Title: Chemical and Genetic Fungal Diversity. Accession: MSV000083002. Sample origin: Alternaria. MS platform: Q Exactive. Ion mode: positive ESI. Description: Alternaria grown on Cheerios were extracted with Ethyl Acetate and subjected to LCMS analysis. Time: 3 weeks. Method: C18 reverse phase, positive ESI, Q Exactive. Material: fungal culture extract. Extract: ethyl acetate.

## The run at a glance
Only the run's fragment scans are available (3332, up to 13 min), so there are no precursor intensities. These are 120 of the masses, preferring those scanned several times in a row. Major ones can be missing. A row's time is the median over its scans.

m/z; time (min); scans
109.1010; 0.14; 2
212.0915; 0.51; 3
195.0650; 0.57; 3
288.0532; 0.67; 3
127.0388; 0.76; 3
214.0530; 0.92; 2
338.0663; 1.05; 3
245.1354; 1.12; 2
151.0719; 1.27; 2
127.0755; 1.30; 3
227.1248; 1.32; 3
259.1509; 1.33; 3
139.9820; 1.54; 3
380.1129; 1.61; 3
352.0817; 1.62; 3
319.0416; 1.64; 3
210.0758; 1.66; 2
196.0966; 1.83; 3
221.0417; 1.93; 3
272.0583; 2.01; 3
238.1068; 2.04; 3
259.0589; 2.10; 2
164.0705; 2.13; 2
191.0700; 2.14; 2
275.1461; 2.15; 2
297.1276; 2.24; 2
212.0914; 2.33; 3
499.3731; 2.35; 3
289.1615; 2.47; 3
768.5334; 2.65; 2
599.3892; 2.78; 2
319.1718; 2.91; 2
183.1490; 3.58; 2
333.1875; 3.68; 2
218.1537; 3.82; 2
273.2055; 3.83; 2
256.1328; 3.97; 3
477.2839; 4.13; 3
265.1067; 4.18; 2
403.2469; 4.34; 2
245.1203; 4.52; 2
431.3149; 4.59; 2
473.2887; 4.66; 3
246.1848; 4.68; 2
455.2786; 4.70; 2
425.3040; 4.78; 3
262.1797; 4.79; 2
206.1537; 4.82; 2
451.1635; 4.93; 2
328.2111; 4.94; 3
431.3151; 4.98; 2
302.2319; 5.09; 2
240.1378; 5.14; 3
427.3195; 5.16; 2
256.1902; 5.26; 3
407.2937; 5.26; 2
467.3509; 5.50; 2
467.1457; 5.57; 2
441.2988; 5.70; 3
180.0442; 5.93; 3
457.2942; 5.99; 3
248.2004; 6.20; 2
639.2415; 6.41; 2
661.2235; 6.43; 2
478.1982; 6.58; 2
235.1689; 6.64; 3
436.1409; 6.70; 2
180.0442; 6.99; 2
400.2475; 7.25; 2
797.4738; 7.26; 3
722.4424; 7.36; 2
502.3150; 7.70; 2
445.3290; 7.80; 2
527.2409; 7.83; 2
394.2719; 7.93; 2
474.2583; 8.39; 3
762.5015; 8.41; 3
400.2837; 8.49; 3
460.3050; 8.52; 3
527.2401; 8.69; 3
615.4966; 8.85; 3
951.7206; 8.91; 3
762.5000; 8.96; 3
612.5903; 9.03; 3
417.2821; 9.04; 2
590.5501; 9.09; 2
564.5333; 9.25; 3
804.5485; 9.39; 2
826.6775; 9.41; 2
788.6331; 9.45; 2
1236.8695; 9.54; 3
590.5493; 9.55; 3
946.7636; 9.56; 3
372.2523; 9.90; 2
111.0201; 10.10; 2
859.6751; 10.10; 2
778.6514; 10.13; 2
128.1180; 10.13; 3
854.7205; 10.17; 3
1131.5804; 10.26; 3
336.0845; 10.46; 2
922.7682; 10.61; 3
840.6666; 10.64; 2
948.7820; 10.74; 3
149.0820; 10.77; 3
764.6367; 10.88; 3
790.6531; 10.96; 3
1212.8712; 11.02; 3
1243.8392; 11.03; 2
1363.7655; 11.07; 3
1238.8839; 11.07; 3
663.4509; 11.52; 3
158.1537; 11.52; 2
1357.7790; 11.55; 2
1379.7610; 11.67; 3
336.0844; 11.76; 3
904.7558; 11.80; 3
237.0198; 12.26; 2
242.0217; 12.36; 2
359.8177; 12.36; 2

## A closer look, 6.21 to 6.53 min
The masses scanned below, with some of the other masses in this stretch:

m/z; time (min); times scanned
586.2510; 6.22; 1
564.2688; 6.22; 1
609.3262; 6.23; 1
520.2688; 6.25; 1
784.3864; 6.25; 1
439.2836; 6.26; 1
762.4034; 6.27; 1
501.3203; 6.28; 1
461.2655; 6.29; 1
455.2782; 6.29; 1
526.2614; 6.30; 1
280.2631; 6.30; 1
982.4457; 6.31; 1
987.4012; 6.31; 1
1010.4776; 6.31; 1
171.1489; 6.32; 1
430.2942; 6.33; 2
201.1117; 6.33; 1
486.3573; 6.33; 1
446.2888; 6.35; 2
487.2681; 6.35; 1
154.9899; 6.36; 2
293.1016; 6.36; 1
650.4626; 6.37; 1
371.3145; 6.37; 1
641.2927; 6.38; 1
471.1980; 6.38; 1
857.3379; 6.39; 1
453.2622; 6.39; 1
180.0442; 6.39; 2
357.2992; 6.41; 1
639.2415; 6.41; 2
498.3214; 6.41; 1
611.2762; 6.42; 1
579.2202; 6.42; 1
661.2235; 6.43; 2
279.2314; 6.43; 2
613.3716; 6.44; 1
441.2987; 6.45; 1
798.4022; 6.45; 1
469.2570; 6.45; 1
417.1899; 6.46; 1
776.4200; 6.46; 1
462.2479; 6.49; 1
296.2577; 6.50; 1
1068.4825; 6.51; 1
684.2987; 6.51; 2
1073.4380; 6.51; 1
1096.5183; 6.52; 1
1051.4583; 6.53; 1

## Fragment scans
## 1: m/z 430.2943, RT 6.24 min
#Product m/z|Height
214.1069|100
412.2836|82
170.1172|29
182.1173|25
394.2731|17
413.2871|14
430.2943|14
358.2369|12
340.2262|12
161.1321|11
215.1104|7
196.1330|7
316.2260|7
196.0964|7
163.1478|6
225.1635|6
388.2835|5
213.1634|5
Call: C26H39NO4, [M+H]+, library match (level 2). SMILES O=C(c1c(O)c(C(C)CC)n(C)c1O)C1C2C(C)CC(C)CC2C=CC1C1(C)OC1C.
Peak assignments: m/z 430.2943 C26H40NO4+ (precursor) | m/z 412.2836 C26H38NO3+ loss of H2O | m/z 394.2731 C26H36NO2+ loss of 2 H2O | m/z 388.2835 C24H38NO3+ loss of C2H2O | m/z 358.2369 C22H32NO3+ (piece *C1C=CC2CC(C)CC(C)C2C1C(=O)c1c(O)c(C(C)CC)n(C)c1O) | m/z 340.2262 C22H30NO2+ loss of C4H10O2 | m/z 316.2260 C20H30NO2+ | m/z 225.1635 C17H21+ | m/z 214.1069 C10H16NO4+ | m/z 213.1634 C16H21+ | m/z 196.1330 C11H18NO2+ | m/z 196.0964 C10H14NO3+ (piece *C(=O)c1c(O)c(C(C)CC)n(C)c1O) | m/z 182.1173 C10H16NO2+ | m/z 170.1172 C9H16NO2+ (piece *c1c(O)c(C(C)CC)n(C)c1O) | m/z 163.1478 C12H19+ | m/z 161.1321 C12H17+

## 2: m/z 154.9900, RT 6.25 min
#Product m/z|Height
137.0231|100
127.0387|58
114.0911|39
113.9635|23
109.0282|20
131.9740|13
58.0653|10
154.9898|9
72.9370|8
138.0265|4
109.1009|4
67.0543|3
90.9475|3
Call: Probably not a sample metabolite as such: iron adduct ion, FeC4H7N2O+. This scan alone may not settle the call.

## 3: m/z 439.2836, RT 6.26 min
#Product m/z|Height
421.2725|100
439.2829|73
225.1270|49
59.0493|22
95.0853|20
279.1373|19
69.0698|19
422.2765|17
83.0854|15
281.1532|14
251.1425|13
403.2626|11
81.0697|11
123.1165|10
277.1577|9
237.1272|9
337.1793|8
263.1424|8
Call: Composition C28H39O4+; not identified further.
Peak assignments: m/z 439.2829 C28H39O4+ (precursor) | m/z 421.2725 C28H37O3+ loss of H2O | m/z 403.2626 C28H35O2+ loss of 2 H2O | m/z 337.1793 C22H25O3+ | m/z 281.1532 C19H21O2+ | m/z 279.1373 C19H19O2+ | m/z 277.1577 C20H21O+ | m/z 263.1424 C19H19O+ | m/z 251.1425 C18H19O+ | m/z 237.1272 C17H17O+ | m/z 225.1270 C16H17O+ | m/z 123.1165 C9H15+ | m/z 95.0853 C7H11+ | m/z 83.0854 C6H11+ | m/z 81.0697 C6H9+ | m/z 69.0698 C5H9+ | m/z 59.0493 C3H7O+

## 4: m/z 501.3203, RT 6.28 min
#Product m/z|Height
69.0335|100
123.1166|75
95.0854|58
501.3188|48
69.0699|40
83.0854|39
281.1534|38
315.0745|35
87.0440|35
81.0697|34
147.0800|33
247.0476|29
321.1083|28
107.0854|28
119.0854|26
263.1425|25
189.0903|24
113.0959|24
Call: Ion formula probably C30H45O6+.
Peak assignments: m/z 501.3188 C30H45O6+ (precursor) | m/z 281.1534 C19H21O2+ | m/z 263.1425 C19H19O+ | m/z 189.0903 C12H13O2+ | m/z 147.0800 C10H11O+ | m/z 123.1166 C9H15+ | m/z 119.0854 C9H11+ | m/z 113.0959 C7H13O+ | m/z 107.0854 C8H11+ | m/z 95.0854 C7H11+ | m/z 87.0440 C4H7O2+ | m/z 83.0854 C6H11+ | m/z 81.0697 C6H9+ | m/z 69.0699 C5H9+ | m/z 69.0335 C4H5O+

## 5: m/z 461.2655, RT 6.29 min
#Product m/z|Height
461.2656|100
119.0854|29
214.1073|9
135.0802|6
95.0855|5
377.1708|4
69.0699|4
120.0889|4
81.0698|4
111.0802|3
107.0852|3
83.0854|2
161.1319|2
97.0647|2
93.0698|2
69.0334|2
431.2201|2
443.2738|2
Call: Ion formula probably C23H42O7P+. This ion alone may not settle the call.
Peak assignments: m/z 461.2656 C23H42O7P+ (precursor) | m/z 431.2201 C21H36O7P+ loss of C2H6 | m/z 377.1708 C17H30O7P+ loss of C6H12 | m/z 161.1319 C12H17+ | m/z 135.0802 C9H11O+ | m/z 119.0854 C9H11+ | m/z 111.0802 C7H11O+ | m/z 107.0852 C8H11+ | m/z 97.0647 C6H9O+ | m/z 95.0855 C7H11+ | m/z 93.0698 C7H9+ | m/z 83.0854 C6H11+ | m/z 81.0698 C6H9+ | m/z 69.0699 C5H9+ | m/z 69.0334 C4H5O+

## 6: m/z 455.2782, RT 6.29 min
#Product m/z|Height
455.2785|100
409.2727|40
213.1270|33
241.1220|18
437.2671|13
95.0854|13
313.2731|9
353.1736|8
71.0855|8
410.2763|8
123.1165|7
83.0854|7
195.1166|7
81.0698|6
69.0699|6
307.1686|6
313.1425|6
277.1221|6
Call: Composition C28H39O5+; not identified further.
Peak assignments: m/z 455.2785 C28H39O5+ (precursor) | m/z 437.2671 C28H37O4+ loss of H2O | m/z 409.2727 C27H37O3+ loss of CH2O2 | m/z 353.1736 C22H25O4+ | m/z 313.1425 C19H21O4+ | m/z 307.1686 C21H23O2+ | m/z 241.1220 C16H17O2+ | m/z 213.1270 C15H17O+ | m/z 195.1166 C15H15+ | m/z 123.1165 C9H15+ | m/z 95.0854 C7H11+ | m/z 83.0854 C6H11+ | m/z 81.0698 C6H9+ | m/z 71.0855 C5H11+ | m/z 69.0699 C5H9+

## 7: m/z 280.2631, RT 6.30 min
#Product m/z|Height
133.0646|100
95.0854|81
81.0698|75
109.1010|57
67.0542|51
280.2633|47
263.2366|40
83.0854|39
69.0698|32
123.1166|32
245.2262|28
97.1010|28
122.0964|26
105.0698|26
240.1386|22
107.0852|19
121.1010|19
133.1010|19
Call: Composition C18H34NO+; not identified further.
Peak assignments: m/z 280.2633 C18H34NO+ (precursor) | m/z 263.2366 C18H31O+ loss of NH3 | m/z 245.2262 C18H29+ loss of H2O + NH3 | m/z 133.1010 C10H13+ | m/z 123.1166 C9H15+ | m/z 122.0964 C8H12N+ | m/z 121.1010 C9H13+ | m/z 109.1010 C8H13+ | m/z 107.0852 C8H11+ | m/z 105.0698 C8H9+ | m/z 97.1010 C7H13+ | m/z 95.0854 C7H11+ | m/z 83.0854 C6H11+ | m/z 81.0698 C6H9+ | m/z 69.0698 C5H9+ | m/z 67.0542 C5H7+

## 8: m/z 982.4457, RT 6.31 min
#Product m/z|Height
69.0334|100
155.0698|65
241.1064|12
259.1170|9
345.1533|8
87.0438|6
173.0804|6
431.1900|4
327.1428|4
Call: Ion C44H72NO23+, likely [M+NH4]+ of C44H68O23; structure open.
Structure candidates for C44H68O23 [M+NH4]+, most likely first: CC(O)CC(=O)OC(C)CC(=O)OC(C)CC(=O)OC(C)CC(=O)OC(C)CC(=O)OC(C)CC(=O)OC(C)CC(=O)OC(C)CC(=O)OC(C)CC(=O)OC(C)CC(=O)OC(C)CC(=O)O (in silico): 19% | other: 81%
Peak assignments: m/z 345.1533 C16H25O8+ | m/z 259.1170 C12H19O6+ | m/z 241.1064 C12H17O5+ | m/z 173.0804 C8H13O4+ | m/z 155.0698 C8H11O3+ | m/z 87.0438 C4H7O2+ | m/z 69.0334 C4H5O+

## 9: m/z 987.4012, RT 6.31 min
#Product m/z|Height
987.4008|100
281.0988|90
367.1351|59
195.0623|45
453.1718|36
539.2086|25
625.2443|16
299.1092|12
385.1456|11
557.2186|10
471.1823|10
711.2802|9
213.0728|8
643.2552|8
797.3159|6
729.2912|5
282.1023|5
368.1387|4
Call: Elutes with scan 8, and the two masses fit one molecule, C44H68O23, as [M+NH4]+ there and [M+Na]+ here. That would make the ion C44H68NaO23+.
Structure candidates for C44H68O23 [M+Na]+, most likely first: CC(O)CC(=O)OC(C)CC(=O)OC(C)CC(=O)OC(C)CC(=O)OC(C)CC(=O)OC(C)CC(=O)OC(C)CC(=O)OC(C)CC(=O)OC(C)CC(=O)OC(C)CC(=O)OC(C)CC(=O)O (in silico): 22% | other: 78%
Peak assignments: m/z 987.4008 C44H68NaO23+ (precursor) | m/z 729.2912 C32H50NaO17+ | m/z 711.2802 C32H48NaO16+ | m/z 643.2552 C28H44NaO15+ | m/z 625.2443 C28H42NaO14+ | m/z 557.2186 C24H38NaO13+ | m/z 471.1823 C20H32NaO11+ | m/z 453.1718 C20H30NaO10+ | m/z 385.1456 C16H26NaO9+ | m/z 367.1351 C16H24NaO8+ | m/z 299.1092 C12H20NaO7+ | m/z 281.0988 C12H18NaO6+ | m/z 213.0728 C8H14NaO5+ | m/z 195.0623 C8H12NaO4+

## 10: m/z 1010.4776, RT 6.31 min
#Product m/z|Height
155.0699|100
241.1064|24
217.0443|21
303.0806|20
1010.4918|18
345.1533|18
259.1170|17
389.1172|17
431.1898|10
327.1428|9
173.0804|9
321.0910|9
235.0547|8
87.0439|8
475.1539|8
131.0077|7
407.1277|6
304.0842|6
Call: Low-mass fragments fit 155.0699 C8H11O3+, 87.0439 C4H7O2+.

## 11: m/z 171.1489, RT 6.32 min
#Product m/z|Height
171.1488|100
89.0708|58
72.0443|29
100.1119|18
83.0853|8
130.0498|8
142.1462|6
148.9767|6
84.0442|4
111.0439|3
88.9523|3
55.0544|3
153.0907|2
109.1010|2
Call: Tentatively 3-Cyclohexyl-1,1-dimethylurea, CN(C)C(=O)NC1CCCCC1 (C9H18N2O, [M+H]+).
Structure candidates for C9H18N2O [M+H]+, most likely first: 3-Cyclohexyl-1,1-dimethylurea, CN(C)C(=O)NC1CCCCC1: 62% | other: 38%
Peak assignments: m/z 171.1488 C9H19N2O+ (precursor) | m/z 100.1119 C6H14N+ loss of C3H5NO | m/z 89.0708 C3H9N2O+ loss of C6H10 | m/z 84.0442 C4H6NO+ loss of C5H13N | m/z 83.0853 C6H11+ loss of C3H8N2O | m/z 72.0443 C3H6NO+ loss of C6H13N | m/z 55.0544 C4H7+

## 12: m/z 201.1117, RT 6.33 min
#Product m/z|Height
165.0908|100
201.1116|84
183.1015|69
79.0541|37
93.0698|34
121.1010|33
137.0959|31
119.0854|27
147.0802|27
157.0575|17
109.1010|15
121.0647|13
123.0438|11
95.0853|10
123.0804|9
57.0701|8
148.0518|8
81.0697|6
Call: Composition C10H17O4+; not identified further.
Peak assignments: m/z 201.1116 C10H17O4+ (precursor) | m/z 183.1015 C10H15O3+ loss of H2O | m/z 165.0908 C10H13O2+ loss of 2 H2O | m/z 147.0802 C10H11O+ loss of 3 H2O | m/z 137.0959 C9H13O+ loss of CH2O2 + H2O | m/z 123.0804 C8H11O+ loss of C2H6O3 | m/z 123.0438 C7H7O2+ | m/z 121.1010 C9H13+ loss of CH4O4 | m/z 121.0647 C8H9O+ | m/z 119.0854 C9H11+ | m/z 109.1010 C8H13+ loss of C2H4O4 | m/z 95.0853 C7H11+ | m/z 93.0698 C7H9+ | m/z 81.0697 C6H9+ | m/z 79.0541 C6H7+ | m/z 57.0701 C4H9+

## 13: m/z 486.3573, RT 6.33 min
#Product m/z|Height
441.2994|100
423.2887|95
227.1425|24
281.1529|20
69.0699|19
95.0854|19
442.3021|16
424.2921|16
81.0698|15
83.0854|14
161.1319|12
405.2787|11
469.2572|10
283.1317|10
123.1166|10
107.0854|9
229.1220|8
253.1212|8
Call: Ion formula probably C30H48NO4+.
Peak assignments: m/z 441.2994 C28H41O4+ loss of C2H7N | m/z 423.2887 C28H39O3+ | m/z 405.2787 C28H37O2+ | m/z 253.1212 C17H17O2+ | m/z 229.1220 C15H17O2+ | m/z 227.1425 C16H19O+ | m/z 161.1319 C12H17+ | m/z 123.1166 C9H15+ | m/z 107.0854 C8H11+ | m/z 95.0854 C7H11+ | m/z 83.0854 C6H11+ | m/z 81.0698 C6H9+ | m/z 69.0699 C5H9+

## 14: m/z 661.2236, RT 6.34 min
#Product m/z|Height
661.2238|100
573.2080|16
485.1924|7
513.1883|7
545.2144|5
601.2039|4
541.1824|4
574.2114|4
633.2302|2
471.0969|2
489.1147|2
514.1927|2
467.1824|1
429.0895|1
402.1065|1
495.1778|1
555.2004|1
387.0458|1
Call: Level 3: C34H38O12 | [M+Na]+ | CC(=O)OC1(C)C(=O)C2=COC3(C=C2C(=C2C(=O)C(C)(OC(C)=O)C(=O)C4=COC5(CCCC(C)O5)CC42)C1=O)CCCC(C)O3 or isomer.
Peak assignments: m/z 661.2238 C34H38NaO12+ (precursor) | m/z 633.2302 C33H38NaO11+ loss of CO | m/z 601.2039 C32H34NaO10+ loss of C2H4O2 | m/z 573.2080 C31H34NaO9+ loss of C3H4O3 | m/z 555.2004 C33H31O8+ | m/z 541.1824 C30H30NaO8+ | m/z 489.1147 C25H22NaO9+ | m/z 485.1924 C28H30NaO6+ | m/z 467.1824 C28H28NaO5+ | m/z 387.0458 C20H12NaO7+

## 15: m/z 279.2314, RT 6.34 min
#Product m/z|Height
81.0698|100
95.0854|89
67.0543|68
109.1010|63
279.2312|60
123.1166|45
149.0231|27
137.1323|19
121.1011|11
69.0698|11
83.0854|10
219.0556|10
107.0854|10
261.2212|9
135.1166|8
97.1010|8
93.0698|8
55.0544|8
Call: Composition C18H31O2+; not identified further. May be an in-source fragment.
Peak assignments: m/z 279.2312 C18H31O2+ (precursor) | m/z 261.2212 C18H29O+ loss of H2O | m/z 137.1323 C10H17+ | m/z 135.1166 C10H15+ | m/z 123.1166 C9H15+ | m/z 121.1011 C9H13+ | m/z 109.1010 C8H13+ | m/z 107.0854 C8H11+ | m/z 97.1010 C7H13+ | m/z 95.0854 C7H11+ | m/z 93.0698 C7H9+ | m/z 83.0854 C6H11+ | m/z 81.0698 C6H9+ | m/z 69.0698 C5H9+ | m/z 67.0543 C5H7+ | m/z 55.0544 C4H7+

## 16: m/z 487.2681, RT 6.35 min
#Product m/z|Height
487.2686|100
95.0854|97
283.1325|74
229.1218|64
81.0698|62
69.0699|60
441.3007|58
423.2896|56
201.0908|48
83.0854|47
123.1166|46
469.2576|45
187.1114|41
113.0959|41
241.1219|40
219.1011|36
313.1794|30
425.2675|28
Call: Composition C28H39O7+; not identified further.
Peak assignments: m/z 487.2686 C28H39O7+ (precursor) | m/z 469.2576 C28H37O6+ loss of H2O | m/z 425.2675 C27H37O4+ loss of CH2O3 | m/z 313.1794 C20H25O3+ | m/z 283.1325 C18H19O3+ | m/z 241.1219 C16H17O2+ | m/z 229.1218 C15H17O2+ | m/z 219.1011 C13H15O3+ | m/z 201.0908 C13H13O2+ | m/z 187.1114 C13H15O+ | m/z 123.1166 C9H15+ | m/z 113.0959 C7H13O+ | m/z 95.0854 C7H11+ | m/z 83.0854 C6H11+ | m/z 81.0698 C6H9+ | m/z 69.0699 C5H9+

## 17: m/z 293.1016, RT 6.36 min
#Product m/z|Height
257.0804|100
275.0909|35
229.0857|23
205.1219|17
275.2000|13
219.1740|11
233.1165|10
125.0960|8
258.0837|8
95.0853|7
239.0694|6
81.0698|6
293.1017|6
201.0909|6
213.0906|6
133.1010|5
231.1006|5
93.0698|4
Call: Likely Altenuene, COc1cc(O)c2c(c1)C1=CC(O)C(O)CC1(C)OC2=O (C15H16O6, [M+H]+).
Structure candidates for C15H16O6 [M+H]+, most likely first: Altenuene, COc1cc(O)c2c(c1)C1=CC(O)C(O)CC1(C)OC2=O: 86% | other: 14%
Peak assignments: m/z 293.1017 C15H17O6+ (precursor) | m/z 275.0909 C15H15O5+ loss of H2O | m/z 257.0804 C15H13O4+ loss of 2 H2O | m/z 239.0694 C15H11O3+ loss of 3 H2O | m/z 231.1006 C14H15O3+ loss of CH2O3 | m/z 229.0857 C14H13O3+ loss of CH2O2 + H2O | m/z 213.0906 C14H13O2+ loss of CH4O4 | m/z 205.1219 C13H17O2+ loss of C2O4 | m/z 201.0909 C13H13O2+ loss of C2H4O4 | m/z 133.1010 C10H13+ | m/z 125.0960 C8H13O+ | m/z 95.0853 C7H11+ | m/z 93.0698 C7H9+ | m/z 81.0698 C6H9+

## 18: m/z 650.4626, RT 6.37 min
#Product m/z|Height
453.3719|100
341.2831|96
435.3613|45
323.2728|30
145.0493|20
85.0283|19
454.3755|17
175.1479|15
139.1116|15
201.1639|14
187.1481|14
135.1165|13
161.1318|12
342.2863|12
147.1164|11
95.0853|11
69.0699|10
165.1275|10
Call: Ion C37H64NO8+, likely [M+NH4]+ of C37H60O8; structure open.
Peak assignments: m/z 453.3719 C31H49O2+ | m/z 341.2831 C24H37O+ | m/z 323.2728 C24H35+ | m/z 201.1639 C15H21+ | m/z 187.1481 C14H19+ | m/z 175.1479 C13H19+ | m/z 165.1275 C11H17O+ | m/z 161.1318 C12H17+ | m/z 147.1164 C11H15+ | m/z 145.0493 C6H9O4+ | m/z 139.1116 C9H15O+ | m/z 135.1165 C10H15+ | m/z 95.0853 C7H11+ | m/z 85.0283 C4H5O2+ | m/z 69.0699 C5H9+

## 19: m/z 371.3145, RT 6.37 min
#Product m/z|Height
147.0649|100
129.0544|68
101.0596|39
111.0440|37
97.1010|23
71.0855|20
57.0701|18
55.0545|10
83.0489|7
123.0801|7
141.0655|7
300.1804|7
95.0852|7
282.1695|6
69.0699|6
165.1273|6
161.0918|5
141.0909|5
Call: Formula C22H42O4, ion [M+H]+. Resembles Di(2-ethylhexyl) adipate (C(CC)(CCCC)COC(=O)CCCCC(=O)OCC(CC)CCCC) but not peak for peak; possibly an isomer.
Peak assignments: m/z 147.0649 C6H11O4+ | m/z 129.0544 C6H9O3+ | m/z 111.0440 C6H7O2+ | m/z 101.0596 C5H9O2+ | m/z 71.0855 C5H11+ | m/z 69.0699 C5H9+ | m/z 57.0701 C4H9+ | m/z 55.0545 C4H7+

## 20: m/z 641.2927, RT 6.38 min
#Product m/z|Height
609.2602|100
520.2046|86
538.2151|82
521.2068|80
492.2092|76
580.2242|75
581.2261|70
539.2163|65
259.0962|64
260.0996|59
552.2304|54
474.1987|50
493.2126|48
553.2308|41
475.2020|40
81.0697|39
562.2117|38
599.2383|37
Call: Low-mass fragments fit 81.0697 C6H9+.

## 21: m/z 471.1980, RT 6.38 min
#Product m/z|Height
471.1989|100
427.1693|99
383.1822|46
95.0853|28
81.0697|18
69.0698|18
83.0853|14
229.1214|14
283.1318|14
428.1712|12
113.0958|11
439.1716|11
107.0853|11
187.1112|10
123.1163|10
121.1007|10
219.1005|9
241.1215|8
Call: Ion C24H32NaO8+, likely [M+Na]+ of C24H32O8; structure open.
Peak assignments: m/z 471.1989 C24H32NaO8+ (precursor) | m/z 439.1716 C23H28NaO7+ loss of CH4O | m/z 383.1822 C21H28NaO5+ loss of C3H4O3 | m/z 283.1318 C18H19O3+ | m/z 241.1215 C16H17O2+ | m/z 229.1214 C15H17O2+ | m/z 219.1005 C13H15O3+ | m/z 187.1112 C13H15O+ | m/z 123.1163 C9H15+ | m/z 121.1007 C9H13+ | m/z 113.0958 C7H13O+ | m/z 107.0853 C8H11+ | m/z 95.0853 C7H11+ | m/z 83.0853 C6H11+ | m/z 81.0697 C6H9+ | m/z 69.0698 C5H9+

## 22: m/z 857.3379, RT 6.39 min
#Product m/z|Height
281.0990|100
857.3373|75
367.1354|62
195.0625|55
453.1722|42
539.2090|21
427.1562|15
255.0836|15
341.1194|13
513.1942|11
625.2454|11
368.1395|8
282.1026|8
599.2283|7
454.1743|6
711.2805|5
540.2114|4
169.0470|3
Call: Ion C38H58NaO20+, likely [M+Na]+ of C38H58O20; structure open.
Structure candidates for C38H58O20 [M+Na]+, most likely first: CC(=O)OC(C)CC(=O)OC(C)CC(=O)OC(C)CC(=O)OC(C)CC(=O)OC(C)CC(=O)OC(C)CC(=O)OC(C)CC(=O)OC(C)CC(=O)OC(C)CC(=O)O (in silico): 22% | other: 78%
Peak assignments: m/z 857.3373 C38H58NaO20+ (precursor) | m/z 711.2805 C32H48NaO16+ | m/z 625.2454 C28H42NaO14+ | m/z 599.2283 C26H40NaO14+ | m/z 539.2090 C24H36NaO12+ | m/z 453.1722 C20H30NaO10+ | m/z 427.1562 C18H28NaO10+ | m/z 367.1354 C16H24NaO8+ | m/z 341.1194 C14H22NaO8+ | m/z 281.0990 C12H18NaO6+ | m/z 255.0836 C10H16NaO6+ | m/z 195.0625 C8H12NaO4+

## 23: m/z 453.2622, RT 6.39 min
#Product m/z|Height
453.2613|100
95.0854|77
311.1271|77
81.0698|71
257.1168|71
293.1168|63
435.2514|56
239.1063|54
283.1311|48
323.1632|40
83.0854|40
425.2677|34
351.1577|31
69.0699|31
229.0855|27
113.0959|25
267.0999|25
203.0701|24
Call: Ion formula probably C28H37O5+.
Peak assignments: m/z 453.2613 C28H37O5+ (precursor) | m/z 435.2514 C28H35O4+ loss of H2O | m/z 425.2677 C27H37O4+ loss of CO | m/z 351.1577 C22H23O4+ | m/z 323.1632 C21H23O3+ | m/z 311.1271 C19H19O4+ | m/z 293.1168 C19H17O3+ | m/z 257.1168 C16H17O3+ | m/z 239.1063 C16H15O2+ | m/z 229.0855 C14H13O3+ | m/z 203.0701 C12H11O3+ | m/z 113.0959 C7H13O+ | m/z 95.0854 C7H11+ | m/z 83.0854 C6H11+ | m/z 81.0698 C6H9+ | m/z 69.0699 C5H9+

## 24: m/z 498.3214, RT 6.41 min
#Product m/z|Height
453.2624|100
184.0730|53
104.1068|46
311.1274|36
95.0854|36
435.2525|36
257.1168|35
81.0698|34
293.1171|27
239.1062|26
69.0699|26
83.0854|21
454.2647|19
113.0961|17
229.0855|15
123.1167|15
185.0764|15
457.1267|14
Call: Candidate ion formulas, none certain: C30H44NO5+ 0.23. Low-mass fragments fit 123.1167 C9H15+, 113.0961 C7H13O+, 104.1068 C5H14NO+, 95.0854 C7H11+, 83.0854 C6H11+, 81.0698 C6H9+, 69.0699 C5H9+. Often a marker: 104.1068 (choline); isomers are possible.

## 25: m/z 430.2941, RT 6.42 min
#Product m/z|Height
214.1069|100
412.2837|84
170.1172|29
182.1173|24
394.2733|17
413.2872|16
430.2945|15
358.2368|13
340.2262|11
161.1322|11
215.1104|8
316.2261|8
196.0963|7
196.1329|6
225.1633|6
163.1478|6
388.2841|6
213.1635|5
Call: C26H39NO4, [M+H]+, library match (level 2). SMILES CCC(C)c1c(O)c(C(=O)C2C3C(C)CC(C)CC3C=CC2C2(C)OC2C)c(O)n1C.
Peak assignments: m/z 430.2945 C26H40NO4+ (precursor) | m/z 412.2837 C26H38NO3+ loss of H2O | m/z 394.2733 C26H36NO2+ loss of 2 H2O | m/z 388.2841 C24H38NO3+ loss of C2H2O | m/z 358.2368 C22H32NO3+ (piece *C1C=CC2CC(C)CC(C)C2C1C(=O)c1c(O)c(C(C)CC)n(C)c1O) | m/z 340.2262 C22H30NO2+ loss of C4H10O2 | m/z 316.2261 C20H30NO2+ | m/z 225.1633 C17H21+ | m/z 214.1069 C10H16NO4+ | m/z 213.1635 C16H21+ | m/z 196.1329 C11H18NO2+ | m/z 196.0963 C10H14NO3+ (piece *C(=O)c1c(O)c(C(C)CC)n(C)c1O) | m/z 182.1173 C10H16NO2+ | m/z 170.1172 C9H16NO2+ (piece *c1c(O)c(C(C)CC)n(C)c1O) | m/z 163.1478 C12H19+ | m/z 161.1322 C12H17+

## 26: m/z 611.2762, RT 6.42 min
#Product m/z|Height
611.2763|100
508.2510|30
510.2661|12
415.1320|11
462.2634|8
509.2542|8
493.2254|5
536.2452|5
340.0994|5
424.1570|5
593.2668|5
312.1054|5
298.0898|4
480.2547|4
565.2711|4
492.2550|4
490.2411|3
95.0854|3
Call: Candidate ion formulas, none certain: C33H43N2O7S+ 0.14. Mass differences fit H2O to 593.2668, CH2O2 to 565.2711, C2H5NO2 to 536.2452. Low-mass fragments fit 95.0854 C7H11+.

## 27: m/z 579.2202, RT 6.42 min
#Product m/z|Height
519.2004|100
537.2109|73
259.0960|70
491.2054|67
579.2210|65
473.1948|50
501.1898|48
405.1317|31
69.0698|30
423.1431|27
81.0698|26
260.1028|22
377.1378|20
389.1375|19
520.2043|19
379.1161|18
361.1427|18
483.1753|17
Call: Ion C32H35O10+, likely [M+H]+ of C32H34O10; structure open.
Peak assignments: m/z 579.2210 C32H35O10+ (precursor) | m/z 537.2109 C30H33O9+ loss of C2H2O | m/z 519.2004 C30H31O8+ loss of C2H4O2 | m/z 501.1898 C30H29O7+ loss of C2H6O3 | m/z 491.2054 C29H31O7+ loss of C3H4O3 | m/z 473.1948 C29H29O6+ | m/z 423.1431 C24H23O7+ | m/z 405.1317 C24H21O6+ | m/z 389.1375 C24H21O5+ | m/z 379.1161 C22H19O6+ | m/z 377.1378 C23H21O5+ | m/z 361.1427 C23H21O4+ | m/z 259.0960 C15H15O4+ | m/z 81.0698 C6H9+ | m/z 69.0698 C5H9+

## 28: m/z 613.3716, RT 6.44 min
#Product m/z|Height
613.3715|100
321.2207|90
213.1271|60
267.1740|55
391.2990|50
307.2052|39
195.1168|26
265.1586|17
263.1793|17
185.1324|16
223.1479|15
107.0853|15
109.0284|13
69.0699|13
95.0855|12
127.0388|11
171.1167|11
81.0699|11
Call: Candidate ion formulas, none certain: C36H53O8+ 0.77. Top candidate: [M+H]+ of C36H52O8. Assuming C36H53O8+: assigned ions: 391.2990 C28H39O+, 321.2207 C23H29O+, 307.2052 C22H27O+, 267.1740 C19H23O+, 265.1586 C19H21O+, 263.1793 C20H23+, 223.1479 C17H19+, 213.1271 C15H17O+, 195.1168 C15H15+, 185.1324 C14H17+, 171.1167 C13H15+, 127.0388 C6H7O3+, 109.0284 C6H5O2+, 107.0853 C8H11+, 95.0855 C7H11+, 81.0699 C6H9+, 69.0699 C5H9+.

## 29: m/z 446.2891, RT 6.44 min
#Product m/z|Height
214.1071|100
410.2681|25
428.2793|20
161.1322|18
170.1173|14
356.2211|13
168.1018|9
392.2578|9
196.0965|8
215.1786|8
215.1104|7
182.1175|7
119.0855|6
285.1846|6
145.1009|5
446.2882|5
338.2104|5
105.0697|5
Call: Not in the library, but it fragments like a known compound (CCC(C)c1c(O)c(C(=O)C2C3C(C)CC(C)CC3C=CC2C2(C)OC2C)c(O)n1C) offset by +15.9949 = +O. (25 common, 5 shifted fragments) So [M+H]+ of C26H39NO5. The scaffold is a hypothesis.
Peak assignments: m/z 446.2882 C26H40NO5+ (precursor) | m/z 428.2793 C26H38NO4+ loss of H2O | m/z 410.2681 C26H36NO3+ loss of 2 H2O | m/z 356.2211 C22H30NO3+ loss of C4H10O2 | m/z 285.1846 C19H25O2+ | m/z 215.1786 C16H23+ | m/z 214.1071 C10H16NO4+ | m/z 196.0965 C10H14NO3+ | m/z 182.1175 C10H16NO2+ | m/z 170.1173 C9H16NO2+ | m/z 168.1018 C9H14NO2+ | m/z 161.1322 C12H17+ | m/z 145.1009 C11H13+ | m/z 119.0855 C9H11+ | m/z 105.0697 C8H9+

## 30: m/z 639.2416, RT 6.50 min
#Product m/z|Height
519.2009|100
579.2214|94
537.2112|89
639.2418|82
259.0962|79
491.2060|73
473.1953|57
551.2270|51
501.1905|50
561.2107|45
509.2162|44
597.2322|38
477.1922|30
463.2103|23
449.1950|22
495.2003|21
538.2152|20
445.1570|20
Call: Appears at about the same time as scan 14, and together they fit one molecule, C34H38O12, as [M+Na]+ there and [M+H]+ here. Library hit: CC(=O)OC1(C)C(=O)C2=COC3(C=C2C(=C2C(=O)C(C)(OC(C)=O)C(=O)C4=COC5(CCCC(C)O5)CC42)C1=O)CCCC(C)O3; C34H38O12; [M+H]+.
Peak assignments: m/z 639.2418 C34H39O12+ (precursor) | m/z 597.2322 C32H37O11+ loss of C2H2O | m/z 579.2214 C32H35O10+ loss of C2H4O2 | m/z 561.2107 C32H33O9+ loss of C2H6O3 | m/z 551.2270 C31H35O9+ loss of C3H4O3 | m/z 537.2112 C30H33O9+ | m/z 519.2009 C30H31O8+ | m/z 509.2162 C29H33O8+ | m/z 501.1905 C30H29O7+ | m/z 495.2003 C28H31O8+ | m/z 491.2060 C29H31O7+ | m/z 473.1953 C29H29O6+ | m/z 463.2103 C28H31O6+ | m/z 449.1950 C27H29O6+ | m/z 259.0962 C15H15O4+

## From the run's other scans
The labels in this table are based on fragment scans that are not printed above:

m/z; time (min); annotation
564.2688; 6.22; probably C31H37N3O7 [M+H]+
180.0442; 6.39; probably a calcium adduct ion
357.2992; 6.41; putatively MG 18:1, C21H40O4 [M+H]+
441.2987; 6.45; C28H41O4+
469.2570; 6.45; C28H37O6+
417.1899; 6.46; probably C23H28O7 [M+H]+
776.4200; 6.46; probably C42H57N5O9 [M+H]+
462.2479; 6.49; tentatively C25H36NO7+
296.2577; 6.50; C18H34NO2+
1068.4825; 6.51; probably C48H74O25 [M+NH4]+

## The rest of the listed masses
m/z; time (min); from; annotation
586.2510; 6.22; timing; probably [M+Na]+ of the molecule that gives 564.2688 (C31H37N3O7)
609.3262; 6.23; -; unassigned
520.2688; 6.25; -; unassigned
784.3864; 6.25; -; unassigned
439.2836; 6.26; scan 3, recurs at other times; C28H39O4+ (perhaps background, or a peak's tail)
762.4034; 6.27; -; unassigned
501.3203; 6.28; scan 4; tentatively C30H45O6+
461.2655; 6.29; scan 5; tentatively C23H42O7P+
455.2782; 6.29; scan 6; C28H39O5+
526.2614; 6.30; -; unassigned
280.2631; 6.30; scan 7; C18H34NO+
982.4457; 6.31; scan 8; probably C44H68O23 [M+NH4]+
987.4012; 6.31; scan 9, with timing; probably [M+Na]+ of the molecule that gives 982.4457 (C44H68O23)
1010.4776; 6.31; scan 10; unassigned
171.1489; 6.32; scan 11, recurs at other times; tentatively 3-Cyclohexyl-1,1-dimethylurea, C9H18N2O [M+H]+ (perhaps background, or a peak's tail)
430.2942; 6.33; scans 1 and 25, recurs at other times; putatively CCC(C)c1c(O)c(C(=O)C2C3C(C)CC(C)CC3C=CC2C2(C)OC2C)c(O)n1C, C26H39NO4 [M+H]+ (perhaps background, or a peak's tail)
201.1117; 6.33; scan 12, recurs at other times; C10H17O4+ (perhaps background, or a peak's tail)
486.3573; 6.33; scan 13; tentatively C30H48NO4+
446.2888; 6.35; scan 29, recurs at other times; probably C26H39NO5 [M+H]+ (perhaps background, or a peak's tail)
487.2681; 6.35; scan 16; C28H39O7+
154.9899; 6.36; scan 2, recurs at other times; probably an iron adduct ion (perhaps background, or a peak's tail)
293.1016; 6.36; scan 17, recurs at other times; likely Altenuene, C15H16O6 [M+H]+ (perhaps background, or a peak's tail)
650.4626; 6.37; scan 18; probably C37H60O8 [M+NH4]+
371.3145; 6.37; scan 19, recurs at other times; tentatively Di(2-ethylhexyl) adipate or an isomer, C22H42O4 [M+H]+, usually a lab contaminant (perhaps background, or a peak's tail)
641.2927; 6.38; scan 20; unassigned
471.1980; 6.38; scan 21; probably C24H32O8 [M+Na]+
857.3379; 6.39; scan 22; probably C38H58O20 [M+Na]+
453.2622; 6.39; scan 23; tentatively C28H37O5+
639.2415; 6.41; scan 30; putatively CC(=O)OC1(C)C(=O)C2=COC3(C=C2C(=C2C(=O)C(C)(OC(C)=O)C(=O)C4=COC5(CCCC(C)O5)CC42)C1=O)CCCC(C)O3, C34H38O12 [M+H]+
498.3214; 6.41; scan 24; unassigned
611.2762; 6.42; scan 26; unassigned
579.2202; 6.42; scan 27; probably C32H34O10 [M+H]+
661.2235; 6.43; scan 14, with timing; probably [M+Na]+ of the molecule that gives 639.2415 (C34H38O12)
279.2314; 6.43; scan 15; C18H31O2+
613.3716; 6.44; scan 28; unassigned
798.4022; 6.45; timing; probably [M+Na]+ of the molecule that gives 776.4200 (C42H57N5O9)
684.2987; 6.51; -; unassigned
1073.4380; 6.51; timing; probably [M+Na]+ of the molecule that gives 1068.4825 (C48H74O25)
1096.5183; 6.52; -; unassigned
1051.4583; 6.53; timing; probably [M+H]+ of the molecule that gives 1068.4825 (C48H74O25)

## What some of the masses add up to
- At 6.22 min, 2 masses probably come from one molecule, C31H37N3O7: 564.2688 [M+H]+ and 586.2510 [M+Na]+.
- At 6.31 min, 2 masses probably come from one molecule, C44H68O23: 982.4457 [M+NH4]+ and 987.4012 [M+Na]+.
- At 6.41 min, 2 masses probably come from one molecule, putatively CC(=O)OC1(C)C(=O)C2=COC3(C=C2C(=C2C(=O)C(C)(OC(C)=O)C(=O)C4=COC5(CCCC(C)O5)CC42)C1=O)CCCC(C)O3 (C34H38O12): 639.2415 [M+H]+ and 661.2235 [M+Na]+.
- At 6.46 min, 2 masses probably come from one molecule, C42H57N5O9: 776.4200 [M+H]+ and 798.4022 [M+Na]+.
- At 6.51 min, 3 masses probably come from one molecule, C48H74O25: 1068.4825 [M+NH4]+, 1051.4583 [M+H]+ and 1073.4380 [M+Na]+.